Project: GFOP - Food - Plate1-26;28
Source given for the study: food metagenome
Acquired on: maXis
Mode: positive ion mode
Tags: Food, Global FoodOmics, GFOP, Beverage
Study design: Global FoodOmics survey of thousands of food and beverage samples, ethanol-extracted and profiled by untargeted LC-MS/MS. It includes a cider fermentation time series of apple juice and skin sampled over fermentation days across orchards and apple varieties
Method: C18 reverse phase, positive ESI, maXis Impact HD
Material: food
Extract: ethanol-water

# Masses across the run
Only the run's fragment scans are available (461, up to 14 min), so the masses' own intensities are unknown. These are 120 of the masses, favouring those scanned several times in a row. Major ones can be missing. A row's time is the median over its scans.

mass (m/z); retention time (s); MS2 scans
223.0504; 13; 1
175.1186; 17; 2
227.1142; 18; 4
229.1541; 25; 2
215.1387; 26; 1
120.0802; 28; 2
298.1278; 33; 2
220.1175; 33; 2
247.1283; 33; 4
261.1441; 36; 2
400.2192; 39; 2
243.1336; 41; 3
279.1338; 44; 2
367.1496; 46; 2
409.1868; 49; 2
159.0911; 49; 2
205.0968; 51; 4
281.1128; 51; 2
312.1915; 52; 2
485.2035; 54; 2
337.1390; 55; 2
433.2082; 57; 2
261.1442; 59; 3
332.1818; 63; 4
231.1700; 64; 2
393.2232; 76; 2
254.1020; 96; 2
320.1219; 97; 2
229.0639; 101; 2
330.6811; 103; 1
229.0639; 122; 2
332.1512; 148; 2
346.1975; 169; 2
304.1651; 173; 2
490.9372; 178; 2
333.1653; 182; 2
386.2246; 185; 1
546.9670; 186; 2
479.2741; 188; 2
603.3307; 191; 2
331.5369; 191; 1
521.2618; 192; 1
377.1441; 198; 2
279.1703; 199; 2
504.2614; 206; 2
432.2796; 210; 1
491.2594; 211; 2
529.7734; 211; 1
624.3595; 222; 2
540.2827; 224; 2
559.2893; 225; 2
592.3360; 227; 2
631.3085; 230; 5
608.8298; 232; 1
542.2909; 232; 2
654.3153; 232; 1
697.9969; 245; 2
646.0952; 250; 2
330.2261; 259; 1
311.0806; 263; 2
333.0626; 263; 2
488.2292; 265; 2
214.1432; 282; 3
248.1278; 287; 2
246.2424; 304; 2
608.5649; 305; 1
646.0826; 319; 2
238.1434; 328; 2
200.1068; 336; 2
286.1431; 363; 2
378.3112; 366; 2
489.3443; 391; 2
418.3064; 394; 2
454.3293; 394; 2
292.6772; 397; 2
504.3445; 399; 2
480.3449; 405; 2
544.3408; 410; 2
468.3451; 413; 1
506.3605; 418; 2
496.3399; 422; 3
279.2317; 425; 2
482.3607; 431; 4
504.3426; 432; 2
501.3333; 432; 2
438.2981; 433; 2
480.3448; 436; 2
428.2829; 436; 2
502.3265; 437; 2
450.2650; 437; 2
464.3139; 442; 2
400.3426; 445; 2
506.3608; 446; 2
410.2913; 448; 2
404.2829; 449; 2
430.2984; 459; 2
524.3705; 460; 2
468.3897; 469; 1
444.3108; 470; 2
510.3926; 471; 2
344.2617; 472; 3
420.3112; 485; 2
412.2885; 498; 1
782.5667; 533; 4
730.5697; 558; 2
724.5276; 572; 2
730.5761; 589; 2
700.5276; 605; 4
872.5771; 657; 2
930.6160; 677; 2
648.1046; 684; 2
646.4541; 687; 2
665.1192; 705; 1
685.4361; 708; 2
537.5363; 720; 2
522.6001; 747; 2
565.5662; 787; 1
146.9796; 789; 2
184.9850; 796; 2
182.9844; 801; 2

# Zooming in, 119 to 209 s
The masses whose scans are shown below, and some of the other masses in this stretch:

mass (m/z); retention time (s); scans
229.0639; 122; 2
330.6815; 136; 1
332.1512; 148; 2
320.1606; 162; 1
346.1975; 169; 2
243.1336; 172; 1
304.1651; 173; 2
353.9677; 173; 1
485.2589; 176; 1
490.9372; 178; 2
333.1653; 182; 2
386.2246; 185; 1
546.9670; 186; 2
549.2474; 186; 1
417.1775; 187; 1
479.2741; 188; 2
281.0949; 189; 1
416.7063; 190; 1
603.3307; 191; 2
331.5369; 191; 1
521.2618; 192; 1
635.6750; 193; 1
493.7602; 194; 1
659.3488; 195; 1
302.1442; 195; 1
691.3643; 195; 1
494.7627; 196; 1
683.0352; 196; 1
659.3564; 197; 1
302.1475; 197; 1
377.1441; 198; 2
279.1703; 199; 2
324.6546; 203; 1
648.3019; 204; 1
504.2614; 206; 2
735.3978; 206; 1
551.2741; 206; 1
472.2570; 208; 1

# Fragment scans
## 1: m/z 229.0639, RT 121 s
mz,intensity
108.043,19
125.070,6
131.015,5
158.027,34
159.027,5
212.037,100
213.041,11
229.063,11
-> Ion C9H13N2O3S+, likely [M+H]+ of C9H12N2O3S; structure open. (p = 0.93).
Assigned peaks: 229.063 C9H13N2O3S+ precursor; 212.037 C9H10NO3S+ (NH3 lost); 158.027 C6H8NO2S+ (C3H5NO lost); 131.015 C5H7O2S+ (C4H6N2O lost); 125.070 C6H9N2O+ (C3H4O2S lost); 108.043 C6H6NO+ (C3H7NO2S lost)

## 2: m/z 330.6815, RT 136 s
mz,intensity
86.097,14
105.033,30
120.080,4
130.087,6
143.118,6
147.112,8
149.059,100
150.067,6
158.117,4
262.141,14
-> Low-mass fragments fit 130.087 C6H12NO2+, 86.097 C5H12N+. Formula: undetermined. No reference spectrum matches.

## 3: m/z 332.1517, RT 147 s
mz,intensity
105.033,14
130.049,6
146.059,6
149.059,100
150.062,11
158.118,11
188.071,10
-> Likely Diethylene glycol dibenzoate, O=C(OCCOCCOC(=O)c1ccccc1)c1ccccc1 or a close isomer (C18H18O5, [M+NH4]+). (p = 0.87). Class: Benzene and substituted derivatives.
Assigned peaks: 158.118 C8H16NO2+ (C10H6O3 lost); 149.059 C9H9O2+ (C9H13NO3 lost); 105.033 C7H5O+
Possible structures for C18H18O5 [M+NH4]+ (probability): Diethylene glycol dibenzoate, O=C(OCCOCCOC(=O)c1ccccc1)c1ccccc1 (0.47); none of these (0.53)

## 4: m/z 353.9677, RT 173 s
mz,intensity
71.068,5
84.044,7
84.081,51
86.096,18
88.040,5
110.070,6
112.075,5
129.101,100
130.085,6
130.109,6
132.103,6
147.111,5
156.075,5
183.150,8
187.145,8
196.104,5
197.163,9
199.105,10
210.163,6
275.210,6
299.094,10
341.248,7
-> Low-mass fragments fit 86.096 C5H12N+, 84.081 C5H10N+, 84.044 C4H6NO+. Formula: undetermined. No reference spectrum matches.

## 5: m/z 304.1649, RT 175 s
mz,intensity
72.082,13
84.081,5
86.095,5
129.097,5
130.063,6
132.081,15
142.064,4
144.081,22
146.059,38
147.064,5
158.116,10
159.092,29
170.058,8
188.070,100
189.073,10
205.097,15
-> Formula C16H21N3O3, ion [M+H]+. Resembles Val-trp (CC(C)C(N)C(=O)NC(Cc1c[nH]c2ccccc12)C(=O)O) but not peak for peak; possibly an isomer. Class: Carboxylic acids and derivatives.
Assigned peaks: 205.097 C11H13N2O2+ (C5H9NO lost); 188.070 C11H10NO2+ (C5H12N2O lost); 159.092 C10H11N2+ (C6H11NO3 lost); 146.059 C9H8NO+ (C7H14N2O2 lost); 144.081 C10H10N+ (C6H12N2O3 lost); 132.081 C9H10N+ (C7H12N2O3 lost); 86.095 C5H12N+; 84.081 C5H10N+

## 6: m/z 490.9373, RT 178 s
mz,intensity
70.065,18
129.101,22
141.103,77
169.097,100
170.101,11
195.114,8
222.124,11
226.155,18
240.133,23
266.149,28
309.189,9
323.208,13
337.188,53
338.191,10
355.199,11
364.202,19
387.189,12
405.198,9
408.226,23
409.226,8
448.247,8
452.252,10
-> Low-mass fragments fit 141.103 C7H13N2O+, 70.065 C4H8N+. Formula: undetermined. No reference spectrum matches.

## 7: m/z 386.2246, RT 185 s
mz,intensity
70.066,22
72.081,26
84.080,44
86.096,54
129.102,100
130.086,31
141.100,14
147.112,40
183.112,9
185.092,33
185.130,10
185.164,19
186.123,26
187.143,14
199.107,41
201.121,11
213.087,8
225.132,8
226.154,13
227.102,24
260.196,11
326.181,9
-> Low-mass fragments fit 147.112 C6H15N2O2+, 86.096 C5H12N+, 84.080 C5H10N+, 72.081 C4H10N+, 70.066 C4H8N+. Formula: undetermined. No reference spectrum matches.

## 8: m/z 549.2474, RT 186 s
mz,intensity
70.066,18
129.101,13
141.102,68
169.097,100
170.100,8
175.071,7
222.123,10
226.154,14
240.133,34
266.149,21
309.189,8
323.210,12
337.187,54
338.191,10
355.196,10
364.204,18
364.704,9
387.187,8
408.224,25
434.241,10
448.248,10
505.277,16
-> Low-mass fragments fit 141.102 C7H13N2O+, 70.066 C4H8N+. Formula: undetermined. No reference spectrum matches.

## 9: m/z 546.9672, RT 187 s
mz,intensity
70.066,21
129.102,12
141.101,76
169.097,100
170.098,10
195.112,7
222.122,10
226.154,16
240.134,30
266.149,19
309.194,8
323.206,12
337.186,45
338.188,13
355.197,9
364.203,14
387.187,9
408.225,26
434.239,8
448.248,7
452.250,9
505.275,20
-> Low-mass fragments fit 129.102 C6H13N2O+, 70.066 C4H8N+. Formula: undetermined. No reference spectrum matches.

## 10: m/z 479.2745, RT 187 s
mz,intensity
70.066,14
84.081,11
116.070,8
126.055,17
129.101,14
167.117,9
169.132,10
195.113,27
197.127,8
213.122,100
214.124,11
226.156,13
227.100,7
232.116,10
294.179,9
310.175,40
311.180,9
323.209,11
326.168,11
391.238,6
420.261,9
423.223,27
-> Low-mass fragments fit 126.055 C6H8NO2+, 116.070 C5H10NO2+. Candidate ion formulas, none certain: C25H39N2O7+, score 0.27. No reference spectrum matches.

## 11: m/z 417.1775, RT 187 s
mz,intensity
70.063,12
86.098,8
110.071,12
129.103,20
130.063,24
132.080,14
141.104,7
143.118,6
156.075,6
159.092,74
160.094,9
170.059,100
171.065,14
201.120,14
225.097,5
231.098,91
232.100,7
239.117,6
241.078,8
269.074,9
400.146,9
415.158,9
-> Likely NC(Cc1c[nH]c2ccccc12)C(=O)N1CCCC1C(=O)NC(CC(=O)O)C(=O)O or a close isomer (C20H24N4O6, [M+H]+). (p = 0.72). Class: Carboxylic acids and derivatives.
Assigned peaks: 400.146 C20H22N3O6+ (NH3 lost); 239.117 C15H15N2O+ (C5H10N2O5 lost); 231.098 C9H15N2O5+ (C11H10N2O lost); 225.097 C9H13N4O3+ (C11H12O3 lost); 170.059 C11H8NO+; 159.092 C10H11N2+; 156.075 C6H10N3O2+; 143.118 C7H15N2O+; 132.080 C9H10N+; 110.071 C5H8N3+

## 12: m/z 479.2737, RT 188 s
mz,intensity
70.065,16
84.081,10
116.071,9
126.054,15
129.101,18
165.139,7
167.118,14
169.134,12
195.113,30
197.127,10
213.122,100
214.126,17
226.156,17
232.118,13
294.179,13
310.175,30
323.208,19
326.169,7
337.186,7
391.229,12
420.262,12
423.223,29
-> Low-mass fragments fit 167.118 C9H15N2O+, 165.139 C10H17N2+, 84.081 C5H10N+, 70.065 C4H8N+. Formula: undetermined. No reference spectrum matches.

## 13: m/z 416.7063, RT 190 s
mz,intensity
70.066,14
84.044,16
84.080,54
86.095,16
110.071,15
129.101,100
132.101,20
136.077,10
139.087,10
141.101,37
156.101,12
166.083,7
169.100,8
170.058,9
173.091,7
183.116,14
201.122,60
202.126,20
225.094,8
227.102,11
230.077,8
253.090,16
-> Low-mass fragments fit 173.091 C7H13N2O3+, 169.100 C13H13+, 110.071 C5H8N3+, 84.080 C5H10N+, 84.044 C4H6NO+, 70.066 C4H8N+. Formula: undetermined. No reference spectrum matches.

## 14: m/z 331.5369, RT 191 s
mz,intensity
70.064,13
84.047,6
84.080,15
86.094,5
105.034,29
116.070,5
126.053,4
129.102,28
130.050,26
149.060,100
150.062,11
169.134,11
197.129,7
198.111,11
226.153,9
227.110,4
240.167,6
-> Low-mass fragments fit 130.050 C5H8NO3+, 129.102 C6H13N2O+, 84.080 C5H10N+, 70.064 C4H8N+. Formula: undetermined. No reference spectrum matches.

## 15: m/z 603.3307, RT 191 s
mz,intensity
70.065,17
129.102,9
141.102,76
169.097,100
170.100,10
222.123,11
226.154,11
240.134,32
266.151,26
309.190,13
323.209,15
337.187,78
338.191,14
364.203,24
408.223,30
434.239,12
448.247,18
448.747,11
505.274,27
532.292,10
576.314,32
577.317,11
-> Low-mass fragments fit 141.102 C7H13N2O+, 70.065 C4H8N+. Formula: undetermined. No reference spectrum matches.

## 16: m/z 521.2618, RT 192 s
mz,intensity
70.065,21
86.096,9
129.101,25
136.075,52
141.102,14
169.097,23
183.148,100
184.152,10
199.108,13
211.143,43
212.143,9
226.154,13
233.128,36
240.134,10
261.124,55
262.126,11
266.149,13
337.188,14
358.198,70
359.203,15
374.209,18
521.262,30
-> Ion C25H37N4O8+, likely [M+H]+ of C25H36N4O8; structure open. (p = 0.96). Class: Polypeptides.
Assigned peaks: 521.262 C25H37N4O8+ precursor; 266.149 C13H20N3O3+; 261.124 C14H17N2O3+; 240.134 C11H18N3O3+; 233.128 C13H17N2O2+; 226.154 C11H20N3O2+; 212.143 C15H18N+; 211.143 C11H19N2O2+; 199.108 C9H15N2O3+; 183.148 C10H19N2O+; 169.097 C8H13N2O2+; 141.102 C7H13N2O+; 136.075 C8H10NO+; 129.101 C6H13N2O+; 86.096 C5H12N+; 70.065 C4H8N+
Possible structures for C25H36N4O8 [M+H]+ (probability): CC(C)CC(NC(=O)C1CCCN1C(=O)C(N)Cc1ccc(O)cc1)C(=O)NC(CCC(=O)O)C(=O)O (in silico) (0.11); CCC(C)C(NC(=O)C1CCCN1C(=O)C(N)Cc1ccc(O)cc1)C(=O)NC(CCC(=O)O)C(=O)O (in silico) (0.08); none of these (0.81)

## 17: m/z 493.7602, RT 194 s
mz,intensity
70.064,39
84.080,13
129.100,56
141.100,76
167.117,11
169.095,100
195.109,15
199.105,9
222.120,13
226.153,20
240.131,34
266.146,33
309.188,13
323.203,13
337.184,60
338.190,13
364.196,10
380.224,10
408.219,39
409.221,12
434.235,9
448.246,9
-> Low-mass fragments fit 84.080 C5H10N+, 70.064 C4H8N+. Formula: undetermined. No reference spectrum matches.

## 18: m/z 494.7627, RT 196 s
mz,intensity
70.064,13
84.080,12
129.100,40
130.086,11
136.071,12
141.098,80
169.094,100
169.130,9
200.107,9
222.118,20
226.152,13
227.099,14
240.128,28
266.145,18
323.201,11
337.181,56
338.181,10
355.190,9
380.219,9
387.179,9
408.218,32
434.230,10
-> Low-mass fragments fit 130.086 C6H12NO2+, 84.080 C5H10N+, 70.064 C4H8N+. Formula: undetermined. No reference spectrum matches.

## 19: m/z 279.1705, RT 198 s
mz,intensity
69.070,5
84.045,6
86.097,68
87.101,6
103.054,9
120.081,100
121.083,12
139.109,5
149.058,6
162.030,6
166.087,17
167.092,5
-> [M+H]+ of C15H22N2O3; a weak lead is H-Phe-Leu-OH, CC(C)CC(NC(=O)C(N)Cc1ccccc1)C(=O)O or something close to it. (p = 0.53). Class: Carboxylic acids and derivatives.
Assigned peaks: 149.058 C9H9O2+ (C6H14N2O lost); 120.081 C8H10N+ (C7H13NO3 lost); 103.054 C8H7+ (C7H16N2O3 lost); 86.097 C5H12N+ (C10H11NO3 lost); 84.045 C4H6NO+ (C11H17NO2 lost); 69.070 C5H9+

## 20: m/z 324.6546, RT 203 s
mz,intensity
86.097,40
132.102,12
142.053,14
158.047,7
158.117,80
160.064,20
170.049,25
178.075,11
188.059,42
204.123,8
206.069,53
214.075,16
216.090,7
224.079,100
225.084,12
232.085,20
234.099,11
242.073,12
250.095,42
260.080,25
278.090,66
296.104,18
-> Low-mass fragments fit 86.097 C5H12N+. Formula: undetermined. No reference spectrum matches.

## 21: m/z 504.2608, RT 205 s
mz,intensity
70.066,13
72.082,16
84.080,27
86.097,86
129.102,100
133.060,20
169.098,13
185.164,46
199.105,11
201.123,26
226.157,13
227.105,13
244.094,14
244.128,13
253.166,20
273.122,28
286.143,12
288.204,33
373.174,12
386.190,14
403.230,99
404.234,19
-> Low-mass fragments fit 86.097 C5H12N+, 84.080 C5H10N+, 70.066 C4H8N+. Formula: undetermined. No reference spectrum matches.

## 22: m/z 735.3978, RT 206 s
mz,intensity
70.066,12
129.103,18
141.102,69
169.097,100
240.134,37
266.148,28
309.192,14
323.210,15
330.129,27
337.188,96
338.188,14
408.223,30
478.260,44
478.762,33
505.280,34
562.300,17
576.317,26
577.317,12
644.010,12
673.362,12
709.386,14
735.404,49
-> Low-mass fragments fit 141.102 C7H13N2O+, 70.066 C4H8N+. Formula: undetermined. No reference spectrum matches.

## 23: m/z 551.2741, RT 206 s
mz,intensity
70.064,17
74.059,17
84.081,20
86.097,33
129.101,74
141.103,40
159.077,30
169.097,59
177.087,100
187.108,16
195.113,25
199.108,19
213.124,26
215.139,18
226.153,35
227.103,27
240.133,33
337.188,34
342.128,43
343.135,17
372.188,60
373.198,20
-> Low-mass fragments fit 86.097 C5H12N+, 84.081 C5H10N+, 74.059 C3H8NO+, 70.064 C4H8N+. Formula: undetermined. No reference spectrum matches.

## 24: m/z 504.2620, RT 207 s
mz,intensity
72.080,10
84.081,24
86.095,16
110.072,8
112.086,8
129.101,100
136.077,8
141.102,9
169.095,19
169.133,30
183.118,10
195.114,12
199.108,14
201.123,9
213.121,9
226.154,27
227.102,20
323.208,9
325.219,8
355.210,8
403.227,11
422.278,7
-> Low-mass fragments fit 141.102 C7H13N2O+, 112.086 C5H10N3+, 84.081 C5H10N+, 72.080 C4H10N+. Formula: undetermined. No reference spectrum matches.

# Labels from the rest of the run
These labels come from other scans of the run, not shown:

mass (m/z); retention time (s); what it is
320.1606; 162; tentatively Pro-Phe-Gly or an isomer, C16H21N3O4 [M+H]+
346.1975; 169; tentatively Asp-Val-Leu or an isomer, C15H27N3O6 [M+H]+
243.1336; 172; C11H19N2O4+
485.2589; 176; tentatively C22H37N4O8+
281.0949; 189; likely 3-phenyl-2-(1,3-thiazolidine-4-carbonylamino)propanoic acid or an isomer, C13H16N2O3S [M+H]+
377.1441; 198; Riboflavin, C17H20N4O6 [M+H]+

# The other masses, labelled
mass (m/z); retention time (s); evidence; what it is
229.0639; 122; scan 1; probably C9H12N2O3S [M+H]+
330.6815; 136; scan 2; not assigned
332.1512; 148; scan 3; likely Diethylene glycol dibenzoate or an isomer, C18H18O5 [M+NH4]+, usually a lab contaminant
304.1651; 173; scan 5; tentatively Val-trp or an isomer, C16H21N3O3 [M+H]+
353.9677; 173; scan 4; not assigned
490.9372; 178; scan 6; not assigned
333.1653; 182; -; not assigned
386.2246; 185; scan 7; not assigned
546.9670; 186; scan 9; not assigned
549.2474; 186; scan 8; not assigned
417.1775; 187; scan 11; likely NC(Cc1c[nH]c2ccccc12)C(=O)N1CCCC1C(=O)NC(CC(=O)O)C(=O)O or an isomer, C20H24N4O6 [M+H]+
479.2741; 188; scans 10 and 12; not assigned
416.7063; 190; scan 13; not assigned
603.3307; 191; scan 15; not assigned
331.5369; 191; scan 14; not assigned
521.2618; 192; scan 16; probably C25H36N4O8 [M+H]+
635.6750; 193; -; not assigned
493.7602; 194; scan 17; not assigned
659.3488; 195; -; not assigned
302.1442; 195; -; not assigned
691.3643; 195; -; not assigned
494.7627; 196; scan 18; not assigned
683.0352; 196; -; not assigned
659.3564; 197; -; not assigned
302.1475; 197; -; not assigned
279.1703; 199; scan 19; tentatively H-Phe-Leu-OH or an isomer, C15H22N2O3 [M+H]+
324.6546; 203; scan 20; not assigned
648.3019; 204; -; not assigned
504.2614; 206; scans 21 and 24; not assigned
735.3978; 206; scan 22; not assigned
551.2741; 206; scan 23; not assigned
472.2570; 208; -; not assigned